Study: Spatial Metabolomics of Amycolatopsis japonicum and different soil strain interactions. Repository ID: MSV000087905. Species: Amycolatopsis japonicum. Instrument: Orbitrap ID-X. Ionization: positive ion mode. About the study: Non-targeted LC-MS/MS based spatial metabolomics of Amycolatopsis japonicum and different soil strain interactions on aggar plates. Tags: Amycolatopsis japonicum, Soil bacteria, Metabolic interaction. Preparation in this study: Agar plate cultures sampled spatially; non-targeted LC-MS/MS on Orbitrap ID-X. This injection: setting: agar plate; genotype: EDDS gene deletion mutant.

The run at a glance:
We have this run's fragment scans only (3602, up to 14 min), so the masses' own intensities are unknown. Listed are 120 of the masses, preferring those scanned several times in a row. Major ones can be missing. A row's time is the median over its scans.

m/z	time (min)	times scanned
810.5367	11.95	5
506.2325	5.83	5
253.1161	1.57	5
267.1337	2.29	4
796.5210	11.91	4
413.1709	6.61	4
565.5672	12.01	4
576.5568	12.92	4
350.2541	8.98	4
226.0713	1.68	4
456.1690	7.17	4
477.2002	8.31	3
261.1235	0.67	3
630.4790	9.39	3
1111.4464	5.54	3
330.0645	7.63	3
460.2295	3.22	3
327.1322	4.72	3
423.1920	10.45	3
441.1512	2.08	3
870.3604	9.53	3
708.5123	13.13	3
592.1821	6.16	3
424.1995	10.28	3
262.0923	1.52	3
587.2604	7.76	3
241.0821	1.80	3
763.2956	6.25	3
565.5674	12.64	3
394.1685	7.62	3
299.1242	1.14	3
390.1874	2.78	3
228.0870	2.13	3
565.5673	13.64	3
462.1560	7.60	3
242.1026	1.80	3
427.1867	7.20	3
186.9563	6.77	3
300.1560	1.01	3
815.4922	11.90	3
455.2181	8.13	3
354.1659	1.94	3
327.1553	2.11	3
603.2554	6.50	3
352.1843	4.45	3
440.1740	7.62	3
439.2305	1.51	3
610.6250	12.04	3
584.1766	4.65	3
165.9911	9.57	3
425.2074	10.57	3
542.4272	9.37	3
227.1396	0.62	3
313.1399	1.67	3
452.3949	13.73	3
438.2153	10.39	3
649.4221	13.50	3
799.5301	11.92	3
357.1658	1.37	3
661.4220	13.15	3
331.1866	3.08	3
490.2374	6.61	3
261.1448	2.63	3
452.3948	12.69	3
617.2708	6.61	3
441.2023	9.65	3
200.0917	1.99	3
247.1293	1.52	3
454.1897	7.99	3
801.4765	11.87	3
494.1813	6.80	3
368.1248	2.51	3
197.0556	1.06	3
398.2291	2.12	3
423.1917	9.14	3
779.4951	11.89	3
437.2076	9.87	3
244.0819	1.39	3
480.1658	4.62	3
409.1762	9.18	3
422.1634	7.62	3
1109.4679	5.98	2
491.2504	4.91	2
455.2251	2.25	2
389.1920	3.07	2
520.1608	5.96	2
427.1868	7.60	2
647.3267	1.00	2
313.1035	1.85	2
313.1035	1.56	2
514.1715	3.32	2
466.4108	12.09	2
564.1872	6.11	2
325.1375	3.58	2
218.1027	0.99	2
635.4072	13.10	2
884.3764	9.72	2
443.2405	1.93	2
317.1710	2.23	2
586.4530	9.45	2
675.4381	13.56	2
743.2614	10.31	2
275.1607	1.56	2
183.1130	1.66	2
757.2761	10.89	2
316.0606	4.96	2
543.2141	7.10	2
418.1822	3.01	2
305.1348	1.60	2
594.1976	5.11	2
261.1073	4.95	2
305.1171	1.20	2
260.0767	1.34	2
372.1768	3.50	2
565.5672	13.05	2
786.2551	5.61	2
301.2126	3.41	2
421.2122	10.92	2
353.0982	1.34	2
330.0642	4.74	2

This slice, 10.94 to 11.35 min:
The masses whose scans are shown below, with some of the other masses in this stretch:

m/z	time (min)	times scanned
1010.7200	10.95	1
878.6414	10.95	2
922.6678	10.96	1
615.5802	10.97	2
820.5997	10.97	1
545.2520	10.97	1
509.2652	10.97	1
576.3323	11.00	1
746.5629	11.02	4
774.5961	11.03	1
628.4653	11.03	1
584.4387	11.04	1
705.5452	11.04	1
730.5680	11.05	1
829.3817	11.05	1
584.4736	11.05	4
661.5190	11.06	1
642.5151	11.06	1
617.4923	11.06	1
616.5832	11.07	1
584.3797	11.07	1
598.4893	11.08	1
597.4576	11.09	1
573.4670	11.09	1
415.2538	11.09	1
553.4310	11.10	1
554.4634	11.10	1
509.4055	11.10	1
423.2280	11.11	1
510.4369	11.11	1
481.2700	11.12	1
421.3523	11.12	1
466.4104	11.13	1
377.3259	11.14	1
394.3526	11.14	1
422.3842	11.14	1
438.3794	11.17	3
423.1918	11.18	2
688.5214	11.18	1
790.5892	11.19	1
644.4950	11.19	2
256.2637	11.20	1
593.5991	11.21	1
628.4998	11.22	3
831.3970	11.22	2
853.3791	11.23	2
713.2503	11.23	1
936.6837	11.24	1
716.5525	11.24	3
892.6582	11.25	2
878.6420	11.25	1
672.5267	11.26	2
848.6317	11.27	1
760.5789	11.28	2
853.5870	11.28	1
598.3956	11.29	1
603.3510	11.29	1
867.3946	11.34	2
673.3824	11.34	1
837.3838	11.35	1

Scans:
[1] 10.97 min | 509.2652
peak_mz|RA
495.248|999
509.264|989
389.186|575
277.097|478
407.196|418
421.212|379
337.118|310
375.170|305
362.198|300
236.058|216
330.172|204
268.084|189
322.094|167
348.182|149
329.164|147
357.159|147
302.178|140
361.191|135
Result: Likely formula C29H36N2O6 ([M+H]+, ion C29H37N2O6+). Estimated probability 0.94.
Peak formulas, by exact mass: 236.058 = C14H8N2O2+•; 268.084 = C15H12N2O3+•; 277.097 = C17H13N2O2+; 302.178 = C21H22N2+•; 322.094 = C18H14N2O4+•; 329.164 = C22H21N2O+; 330.172 = C22H22N2O+•; 337.118 = C19H17N2O4+; 348.182 = C22H24N2O2+•; 361.191 = C23H25N2O2+; 362.198 = C23H26N2O2+•; 375.170 = C23H23N2O3+; 389.186 = C24H25N2O3+; 407.196 = C24H27N2O4+; 421.212 = C25H29N2O4+ loss of C4H8O2; 495.248 = C28H35N2O6+ loss of CH2; 509.264 = C29H37N2O6+ precursor

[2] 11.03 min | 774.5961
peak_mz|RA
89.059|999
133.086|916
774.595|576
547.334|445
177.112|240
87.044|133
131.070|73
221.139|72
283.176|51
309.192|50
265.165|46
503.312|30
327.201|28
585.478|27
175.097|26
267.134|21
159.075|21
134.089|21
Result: Likely formula C39H80O13 ([M+NH4]+, ion C39H84NO13+). Estimated probability 0.93.
Ranked candidates for C39H80O13 [M+NH4]+: CCCCCCCCCCCCCCCOCCOCCOCCOCCOCCOCCOCCOCCOCCOCCOCCOCCO, p=49%; none of these, p=51%
Peak formulas, by exact mass: 87.044 = C4H7O2+; 89.059 = C4H9O2+; 131.070 = C6H11O3+; 133.086 = C6H13O3+; 177.112 = C8H17O4+; 221.139 = C10H21O5+; 265.165 = C12H25O6+; 283.176 = C12H27O7+; 309.192 = C14H29O7+; 774.595 = C39H84NO13+ precursor

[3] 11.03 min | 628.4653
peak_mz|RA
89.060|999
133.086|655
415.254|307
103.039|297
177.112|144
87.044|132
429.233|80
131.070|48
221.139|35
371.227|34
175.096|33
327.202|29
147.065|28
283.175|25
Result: Likely formula C31H62O11 ([M+NH4]+, ion C31H66NO11+). Estimated probability 0.98.
Peak formulas, by exact mass: 87.044 = C4H7O2+; 89.060 = C4H9O2+; 103.039 = C4H7O3+; 131.070 = C6H11O3+; 133.086 = C6H13O3+; 177.112 = C8H17O4+; 415.254 = C18H39O10+; 429.233 = C18H37O11+

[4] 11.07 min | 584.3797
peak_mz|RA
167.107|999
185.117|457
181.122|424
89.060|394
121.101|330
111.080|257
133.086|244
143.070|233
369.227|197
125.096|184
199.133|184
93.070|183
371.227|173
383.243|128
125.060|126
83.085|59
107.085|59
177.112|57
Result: Composition C31H54NO9+; not identified further. Estimated probability 1.00.
Peak formulas, by exact mass: 83.085 = C6H11+; 93.070 = C7H9+; 107.085 = C8H11+; 111.080 = C7H11O+; 121.101 = C9H13+; 125.060 = C7H9O2+; 125.096 = C8H13O+; 143.070 = C7H11O3+; 167.107 = C10H15O2+; 181.122 = C11H17O2+; 185.117 = C10H17O3+; 199.133 = C11H19O3+; 369.227 = C20H33O6+; 371.227 = C16H35O9+; 383.243 = C21H35O6+

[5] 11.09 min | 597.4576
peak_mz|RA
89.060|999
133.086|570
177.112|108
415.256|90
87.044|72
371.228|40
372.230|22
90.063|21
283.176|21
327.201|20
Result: Likely formula C31H64O10 ([M+H]+, ion C31H65O10+). Estimated probability 0.92.
Ranked candidates for C31H64O10 [M+H]+: CCCCCCCCCCCCCOCCOCCOCCOCCOCCOCCOCCOCCOCCO, p=15%; none of these, p=85%
Peak formulas, by exact mass: 87.044 = C4H7O2+; 89.060 = C4H9O2+; 133.086 = C6H13O3+; 177.112 = C8H17O4+

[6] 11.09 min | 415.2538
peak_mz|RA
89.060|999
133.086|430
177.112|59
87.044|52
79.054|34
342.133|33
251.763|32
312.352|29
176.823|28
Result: C18H38O10, seen as [M+H]+; assigned to Nonaethylene glycol, OCCOCCOCCOCCOCCOCCOCCOCCOCCO. Estimated probability 0.91.
Ranked candidates for C18H38O10 [M+H]+: Nonaethylene glycol, OCCOCCOCCOCCOCCOCCOCCOCCOCCO, p=91%; none of these, p=9%
Peak formulas, by exact mass: 87.044 = C4H7O2+; 89.060 = C4H9O2+; 133.086 = C6H13O3+; 177.112 = C8H17O4+

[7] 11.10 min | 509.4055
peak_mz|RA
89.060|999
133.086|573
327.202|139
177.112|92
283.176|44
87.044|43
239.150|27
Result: Likely formula C27H56O8 ([M+H]+, ion C27H57O8+). Estimated probability 0.97.
Ranked candidates for C27H56O8 [M+H]+: CCCCCCCCCCCCCOCCOCCOCCOCCOCCOCCOCCO, p=17%; CCCCCCCCCCCC(C)OCCOCCOCCOCCOCCOCCOCCO (in silico), p=8%; CC(C)CCCCCCCCCCOCCOCCOCCOCCOCCOCCOCCO, p=4%; none of these, p=71%
Peak formulas, by exact mass: 87.044 = C4H7O2+; 283.176 = C12H27O7+; 327.202 = C14H31O8+

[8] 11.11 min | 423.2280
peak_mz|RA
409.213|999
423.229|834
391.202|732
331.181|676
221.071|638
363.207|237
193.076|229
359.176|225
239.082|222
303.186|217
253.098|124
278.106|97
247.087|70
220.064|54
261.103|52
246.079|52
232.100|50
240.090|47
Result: Likely formula C25H30N2O4 ([M+H]+, ion C25H31N2O4+). Estimated probability 0.96.
Ranked candidates for C25H30N2O4 [M+H]+: COC(=O)c1cccc2nc3c(CC(CCCCC(C)C)C(=O)OC)cccc3nc12 (in silico), p=6%; COC(=O)c1cccc2nc3c(C(CCCCCC(C)C)C(=O)OC)cccc3nc12 (in silico), p=5%; CCC(C)CCCCC(C(=O)OC)c1cccc2nc3c(C(=O)OC)cccc3nc12 (in silico), p=3%; none of these, p=86%
Peak formulas, by exact mass: 193.076 = C13H9N2+; 221.071 = C14H9N2O+; 239.082 = C14H11N2O2+; 247.087 = C16H11N2O+; 253.098 = C15H13N2O2+; 261.103 = C17H13N2O+; 303.186 = C21H23N2+; 331.181 = C22H23N2O+ loss of C3H8O3; 359.176 = C23H23N2O2+; 363.207 = C23H27N2O2+ loss of C2H4O2; 391.202 = C24H27N2O3+ loss of CH4O; 409.213 = C24H29N2O4+ loss of CH2; 423.229 = C25H31N2O4+ precursor

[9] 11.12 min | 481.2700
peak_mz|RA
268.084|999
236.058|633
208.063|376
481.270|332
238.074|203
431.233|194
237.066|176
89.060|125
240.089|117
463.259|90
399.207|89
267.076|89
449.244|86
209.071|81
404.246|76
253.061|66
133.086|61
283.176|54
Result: Level 4: C28H36N2O5 | [M+H]+.
Peak formulas, by exact mass: 208.063 = C13H8N2O+•; 209.071 = C13H9N2O+; 236.058 = C14H8N2O2+•; 237.066 = C14H9N2O2+; 238.074 = C14H10N2O2+•; 240.089 = C14H12N2O2+•; 253.061 = C14H9N2O3+; 267.076 = C15H11N2O3+; 268.084 = C15H12N2O3+•; 399.207 = C26H27N2O2+; 431.233 = C27H31N2O3+; 449.244 = C27H33N2O4+ loss of CH4O; 463.259 = C28H35N2O4+ loss of H2O; 481.270 = C28H37N2O5+ precursor

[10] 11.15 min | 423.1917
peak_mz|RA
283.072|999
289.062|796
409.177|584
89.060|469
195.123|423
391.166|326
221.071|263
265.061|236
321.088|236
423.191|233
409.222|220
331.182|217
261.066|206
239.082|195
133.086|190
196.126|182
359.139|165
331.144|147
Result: Likely formula C24H26N2O5 ([M+H]+, ion C24H27N2O5+).

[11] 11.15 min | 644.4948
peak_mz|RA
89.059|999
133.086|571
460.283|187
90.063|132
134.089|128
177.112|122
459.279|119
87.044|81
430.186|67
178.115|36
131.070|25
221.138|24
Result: Likely formula C32H66O11 ([M+NH4]+, ion C32H70NO11+). Estimated probability 0.88.
Ranked candidates for C32H66O11 [M+NH4]+: CCCCCCCCCCCCOCCOCCOCCOCCOCCOCCOCCOCCOCCOCCO, p=37%; CC(C)CC(C)CC(CC(C)C)OCCOCCOCCOCCOCCOCCOCCOCCOCCOCCO, p=6%; CCCCCCCCCCC(C)OCCOCCOCCOCCOCCOCCOCCOCCOCCOCCO (in silico), p=4%; none of these, p=53%
Peak formulas, by exact mass: 87.044 = C4H7O2+; 89.059 = C4H9O2+; 133.086 = C6H13O3+; 177.112 = C8H17O4+; 459.279 = C20H43O11+

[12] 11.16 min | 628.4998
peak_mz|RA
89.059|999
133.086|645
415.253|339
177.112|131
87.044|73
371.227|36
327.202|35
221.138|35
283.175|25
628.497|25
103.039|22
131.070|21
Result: Tentatively CCCCCCCCCCCCCCOCCOCCOCCOCCOCCOCCOCCOCCOCCO or a related isomer (C32H66O10, [M+NH4]+). Estimated probability 0.65.
Peak formulas, by exact mass: 87.044 = C4H7O2+; 89.059 = C4H9O2+; 133.086 = C6H13O3+; 177.112 = C8H17O4+; 415.253 = C18H39O10+; 628.497 = C32H70NO10+ precursor

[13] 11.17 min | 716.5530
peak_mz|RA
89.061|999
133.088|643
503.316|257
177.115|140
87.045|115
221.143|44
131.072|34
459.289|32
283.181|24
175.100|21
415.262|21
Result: Tentative composition C36H78NO12+. This scan alone may not settle the call.

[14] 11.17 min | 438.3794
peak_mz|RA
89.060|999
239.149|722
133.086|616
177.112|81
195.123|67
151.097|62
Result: Likely formula C23H48O6 ([M+NH4]+, ion C23H52NO6+). Estimated probability 0.89.
Ranked candidates for C23H48O6 [M+NH4]+: 2-[2-[2-[2-(2-tridecoxyethoxy)ethoxy]ethoxy]ethoxy]ethanol, CCCCCCCCCCCCCOCCOCCOCCOCCOCCO, p=20%; CCCCCCCCCCCC(C)OCCOCCOCCOCCOCCO (in silico), p=11%; none of these, p=69%
Peak formulas, by exact mass: 151.097 = C6H15O4+; 195.123 = C8H19O5+; 239.149 = C10H23O6+

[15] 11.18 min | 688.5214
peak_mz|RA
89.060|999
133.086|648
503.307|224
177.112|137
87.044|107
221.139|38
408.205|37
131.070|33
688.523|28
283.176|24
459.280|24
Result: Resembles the [M+NH4]+ spectrum of Polidocanol (CCCCCCCCCCCCOCCOCCOCCOCCOCCOCCOCCOCCOCCO, m/z 600.4681); the precursor differs by +C4H8O2. Formula C34H70O12, [M+NH4]+. Treat the relationship as a lead only.
Peak formulas, by exact mass: 87.044 = C4H7O2+; 89.060 = C4H9O2+; 131.070 = C6H11O3+; 133.086 = C6H13O3+; 177.112 = C8H17O4+; 221.139 = C10H21O5+; 283.176 = C12H27O7+; 459.280 = C20H43O11+; 503.307 = C22H47O12+; 688.523 = C34H74NO12+ precursor

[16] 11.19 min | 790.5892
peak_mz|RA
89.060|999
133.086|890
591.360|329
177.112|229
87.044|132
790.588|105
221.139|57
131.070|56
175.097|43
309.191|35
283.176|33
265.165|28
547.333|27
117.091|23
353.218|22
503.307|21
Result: Likely formula C39H80O14 ([M+NH4]+, ion C39H84NO14+). Estimated probability 0.77.
Peak formulas, by exact mass: 87.044 = C4H7O2+; 89.060 = C4H9O2+; 131.070 = C6H11O3+; 133.086 = C6H13O3+; 175.097 = C8H15O4+; 177.112 = C8H17O4+; 221.139 = C10H21O5+; 591.360 = C26H55O14+; 790.588 = C39H84NO14+ precursor

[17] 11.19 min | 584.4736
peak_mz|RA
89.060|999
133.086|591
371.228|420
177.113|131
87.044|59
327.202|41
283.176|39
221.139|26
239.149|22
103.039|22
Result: Tentatively CCCCCCCCCCCCCCOCCOCCOCCOCCOCCOCCOCCOCCO or a related isomer (C30H62O9, [M+NH4]+). Estimated probability 0.60. Likely class: Organooxygen compounds.
Peak formulas, by exact mass: 87.044 = C4H7O2+; 89.060 = C4H9O2+; 133.086 = C6H13O3+; 177.113 = C8H17O4+; 327.202 = C14H31O8+; 371.228 = C16H35O9+

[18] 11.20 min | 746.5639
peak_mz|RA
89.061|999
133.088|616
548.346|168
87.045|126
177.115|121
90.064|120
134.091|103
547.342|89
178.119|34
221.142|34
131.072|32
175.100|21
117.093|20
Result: Tentative composition C37H80NO13+.

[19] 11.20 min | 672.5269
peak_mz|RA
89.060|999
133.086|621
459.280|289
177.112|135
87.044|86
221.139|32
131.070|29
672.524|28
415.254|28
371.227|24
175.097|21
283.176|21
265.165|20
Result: Likely formula C34H70O11 ([M+NH4]+, ion C34H74NO11+). Estimated probability 0.93.
Ranked candidates for C34H70O11 [M+NH4]+: CCCCCCCCCCCCCCOCCOCCOCCOCCOCCOCCOCCOCCOCCOCCO, p=28%; CCCCCCCCCCCCC(C)OCCOCCOCCOCCOCCOCCOCCOCCOCCOCCO (in silico), p=5%; none of these, p=67%
Peak formulas, by exact mass: 87.044 = C4H7O2+; 89.060 = C4H9O2+; 133.086 = C6H13O3+; 177.112 = C8H17O4+; 459.280 = C20H43O11+; 672.524 = C34H74NO11+ precursor

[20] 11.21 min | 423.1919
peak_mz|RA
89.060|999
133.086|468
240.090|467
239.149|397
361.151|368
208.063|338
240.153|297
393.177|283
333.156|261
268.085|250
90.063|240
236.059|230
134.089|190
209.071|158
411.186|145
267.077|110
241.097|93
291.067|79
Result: Likely formula C24H26N2O5 ([M+H]+, ion C24H27N2O5+). This scan alone may not settle the call. Estimated probability 0.91.
Ranked candidates for C24H26N2O5 [M+H]+: COC(=O)c1cccc2nc3c(C(=O)C(CCCC(C)C)C(=O)OC)cccc3nc12, p=18%; methyl 6-(2-methoxycarbonyloctanoyl)phenazine-1-carboxylate, CCCCCCC(C(=O)OC)C(=O)c1cccc2nc3c(C(=O)OC)cccc3nc12, p=10%; none of these, p=72%
Peak formulas, by exact mass: 208.063 = C13H8N2O+•; 209.071 = C13H9N2O+; 236.059 = C14H8N2O2+•; 240.090 = C14H12N2O2+•; 241.097 = C14H13N2O2+; 267.077 = C15H11N2O3+; 333.156 = C18H23NO5+•

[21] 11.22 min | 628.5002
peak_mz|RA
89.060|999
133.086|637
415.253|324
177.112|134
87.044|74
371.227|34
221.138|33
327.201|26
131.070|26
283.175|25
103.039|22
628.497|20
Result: Tentatively CCCCCCCCCCCCCCOCCOCCOCCOCCOCCOCCOCCOCCOCCO or a related isomer (C32H66O10, [M+NH4]+). Estimated probability 0.66.
Peak formulas, by exact mass: 87.044 = C4H7O2+; 89.060 = C4H9O2+; 133.086 = C6H13O3+; 177.112 = C8H17O4+; 415.253 = C18H39O10+; 628.497 = C32H70NO10+ precursor

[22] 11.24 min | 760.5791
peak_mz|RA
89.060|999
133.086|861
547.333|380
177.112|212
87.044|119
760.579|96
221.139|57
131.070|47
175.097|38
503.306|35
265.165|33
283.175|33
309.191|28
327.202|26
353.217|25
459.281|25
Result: Likely formula C38H78O13 ([M+NH4]+, ion C38H82NO13+). Estimated probability 0.81.
Ranked candidates for C38H78O13 [M+NH4]+: CCCCCCCCCCCCCCOCCOCCOCCOCCOCCOCCOCCOCCOCCOCCOCCOCCO, p=36%; CCCCCCCCCCCCC(C)OCCOCCOCCOCCOCCOCCOCCOCCOCCOCCOCCOCCO (in silico), p=3%; none of these, p=61%
Peak formulas, by exact mass: 87.044 = C4H7O2+; 89.060 = C4H9O2+; 131.070 = C6H11O3+; 133.086 = C6H13O3+; 177.112 = C8H17O4+; 221.139 = C10H21O5+; 547.333 = C24H51O13+; 760.579 = C38H82NO13+ precursor

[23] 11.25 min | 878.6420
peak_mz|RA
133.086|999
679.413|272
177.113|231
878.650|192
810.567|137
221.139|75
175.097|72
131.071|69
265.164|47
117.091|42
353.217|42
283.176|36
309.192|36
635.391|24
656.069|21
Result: Tentative composition C43H92NO16+. Estimated probability 0.61.
Ranked candidates for C43H88O16 [M+NH4]+: CCCCCCCCCCCCCOCCOCCOCCOCCOCCOCCOCCOCCOCCOCCOCCOCCOCCOCCOCCO, p=32%; none of these, p=68%
Peak formulas, by exact mass: 117.091 = C6H13O2+; 131.071 = C6H11O3+; 133.086 = C6H13O3+; 175.097 = C8H15O4+; 177.113 = C8H17O4+; 221.139 = C10H21O5+; 265.164 = C12H25O6+; 353.217 = C16H33O8+; 679.413 = C30H63O16+; 878.650 = C43H92NO16+ precursor

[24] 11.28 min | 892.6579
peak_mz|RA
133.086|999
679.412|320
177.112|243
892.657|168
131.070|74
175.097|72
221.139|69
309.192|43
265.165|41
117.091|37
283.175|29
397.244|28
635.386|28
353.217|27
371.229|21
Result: Tentative composition C44H94NO16+. Estimated probability 0.57.
Ranked candidates for C44H90O16 [M+NH4]+: CCCCCCCCCCCCCCOCCOCCOCCOCCOCCOCCOCCOCCOCCOCCOCCOCCOCCOCCOCCO, p=26%; none of these, p=74%
Peak formulas, by exact mass: 131.070 = C6H11O3+; 133.086 = C6H13O3+; 175.097 = C8H15O4+; 177.112 = C8H17O4+; 221.139 = C10H21O5+; 265.165 = C12H25O6+; 679.412 = C30H63O16+; 892.657 = C44H94NO16+ precursor

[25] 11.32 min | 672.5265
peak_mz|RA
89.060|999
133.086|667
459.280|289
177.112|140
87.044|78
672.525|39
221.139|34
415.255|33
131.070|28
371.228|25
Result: Likely formula C34H70O11 ([M+NH4]+, ion C34H74NO11+). Estimated probability 0.93. Likely class: Organooxygen compounds.
Ranked candidates for C34H70O11 [M+NH4]+: CCCCCCCCCCCCCCOCCOCCOCCOCCOCCOCCOCCOCCOCCOCCO, p=28%; CCCCCCCCCCCCC(C)OCCOCCOCCOCCOCCOCCOCCOCCOCCOCCO (in silico), p=5%; none of these, p=67%
Peak formulas, by exact mass: 87.044 = C4H7O2+; 89.060 = C4H9O2+; 133.086 = C6H13O3+; 177.112 = C8H17O4+; 459.280 = C20H43O11+; 672.525 = C34H74NO11+ precursor

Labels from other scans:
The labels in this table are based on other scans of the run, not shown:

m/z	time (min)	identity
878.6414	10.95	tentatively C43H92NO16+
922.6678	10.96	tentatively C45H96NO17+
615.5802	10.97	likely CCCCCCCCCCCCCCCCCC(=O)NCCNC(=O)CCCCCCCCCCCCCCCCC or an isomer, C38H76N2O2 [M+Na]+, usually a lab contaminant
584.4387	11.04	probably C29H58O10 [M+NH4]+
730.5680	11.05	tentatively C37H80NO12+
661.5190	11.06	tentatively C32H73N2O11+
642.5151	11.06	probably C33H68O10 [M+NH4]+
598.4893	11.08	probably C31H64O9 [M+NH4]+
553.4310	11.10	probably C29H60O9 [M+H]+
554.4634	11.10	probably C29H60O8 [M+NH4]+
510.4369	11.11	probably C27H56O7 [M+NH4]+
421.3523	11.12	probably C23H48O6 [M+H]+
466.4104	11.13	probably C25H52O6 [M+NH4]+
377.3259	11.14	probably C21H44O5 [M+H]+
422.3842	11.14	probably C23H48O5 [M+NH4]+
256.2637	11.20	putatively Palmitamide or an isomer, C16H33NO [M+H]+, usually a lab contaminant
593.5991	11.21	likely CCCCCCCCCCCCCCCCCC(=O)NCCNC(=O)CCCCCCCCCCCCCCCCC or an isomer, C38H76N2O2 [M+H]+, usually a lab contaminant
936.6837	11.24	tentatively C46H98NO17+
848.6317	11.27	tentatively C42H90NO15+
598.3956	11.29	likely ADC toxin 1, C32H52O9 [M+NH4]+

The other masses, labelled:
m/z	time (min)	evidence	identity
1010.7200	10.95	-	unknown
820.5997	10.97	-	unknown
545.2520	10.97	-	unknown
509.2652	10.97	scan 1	probably C29H36N2O6 [M+H]+
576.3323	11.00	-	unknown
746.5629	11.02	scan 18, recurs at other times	tentatively C37H80NO13+ (perhaps background, or a peak's tail)
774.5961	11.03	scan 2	probably C39H80O13 [M+NH4]+
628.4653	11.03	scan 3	probably C31H62O11 [M+NH4]+
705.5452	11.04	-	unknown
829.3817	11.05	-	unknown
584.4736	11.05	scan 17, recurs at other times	tentatively CCCCCCCCCCCCCCOCCOCCOCCOCCOCCOCCOCCOCCO or an isomer, C30H62O9 [M+NH4]+, usually a lab contaminant (perhaps background, or a peak's tail)
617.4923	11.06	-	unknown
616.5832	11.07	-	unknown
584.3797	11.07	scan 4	C31H54NO9+
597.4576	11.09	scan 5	probably C31H64O10 [M+H]+
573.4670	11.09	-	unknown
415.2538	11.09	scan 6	Nonaethylene glycol, C18H38O10 [M+H]+, usually a lab contaminant
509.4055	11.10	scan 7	probably C27H56O8 [M+H]+
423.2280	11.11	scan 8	probably C25H30N2O4 [M+H]+
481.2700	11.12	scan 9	probably C28H36N2O5 [M+H]+
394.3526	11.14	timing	probably [M+NH4]+ of the molecule that gives 377.3259 (C21H44O5)
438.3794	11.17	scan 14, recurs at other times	probably C23H48O6 [M+NH4]+ (perhaps background, or a peak's tail)
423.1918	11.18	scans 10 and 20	probably C24H26N2O5 [M+H]+
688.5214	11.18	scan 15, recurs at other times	probably C34H70O12 [M+NH4]+ (perhaps background, or a peak's tail)
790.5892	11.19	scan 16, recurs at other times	probably C39H80O14 [M+NH4]+ (perhaps background, or a peak's tail)
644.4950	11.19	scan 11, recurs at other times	probably C32H66O11 [M+NH4]+ (perhaps background, or a peak's tail)
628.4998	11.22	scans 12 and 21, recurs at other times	tentatively CCCCCCCCCCCCCCOCCOCCOCCOCCOCCOCCOCCOCCOCCO or an isomer, C32H66O10 [M+NH4]+, usually a lab contaminant (perhaps background, or a peak's tail)
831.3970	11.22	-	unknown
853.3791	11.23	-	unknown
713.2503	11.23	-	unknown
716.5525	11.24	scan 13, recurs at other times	tentatively C36H78NO12+ (perhaps background, or a peak's tail)
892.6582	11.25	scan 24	tentatively C44H94NO16+
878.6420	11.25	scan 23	tentatively C43H92NO16+
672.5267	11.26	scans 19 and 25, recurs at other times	probably C34H70O11 [M+NH4]+ (perhaps background, or a peak's tail)
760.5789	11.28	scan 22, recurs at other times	probably C38H78O13 [M+NH4]+ (perhaps background, or a peak's tail)
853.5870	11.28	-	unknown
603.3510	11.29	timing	probably [M+Na]+ of the molecule that gives 598.3956 (likely ADC toxin 1)
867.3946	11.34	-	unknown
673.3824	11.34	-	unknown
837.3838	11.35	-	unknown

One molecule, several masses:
- At 11.14 min, 2 masses probably come from one molecule, C21H44O5: 377.3259 [M+H]+ and 394.3526 [M+NH4]+.
- At 11.29 min, 2 masses probably come from one molecule, likely ADC toxin 1 (C32H52O9): 598.3956 [M+NH4]+ and 603.3510 [M+Na]+.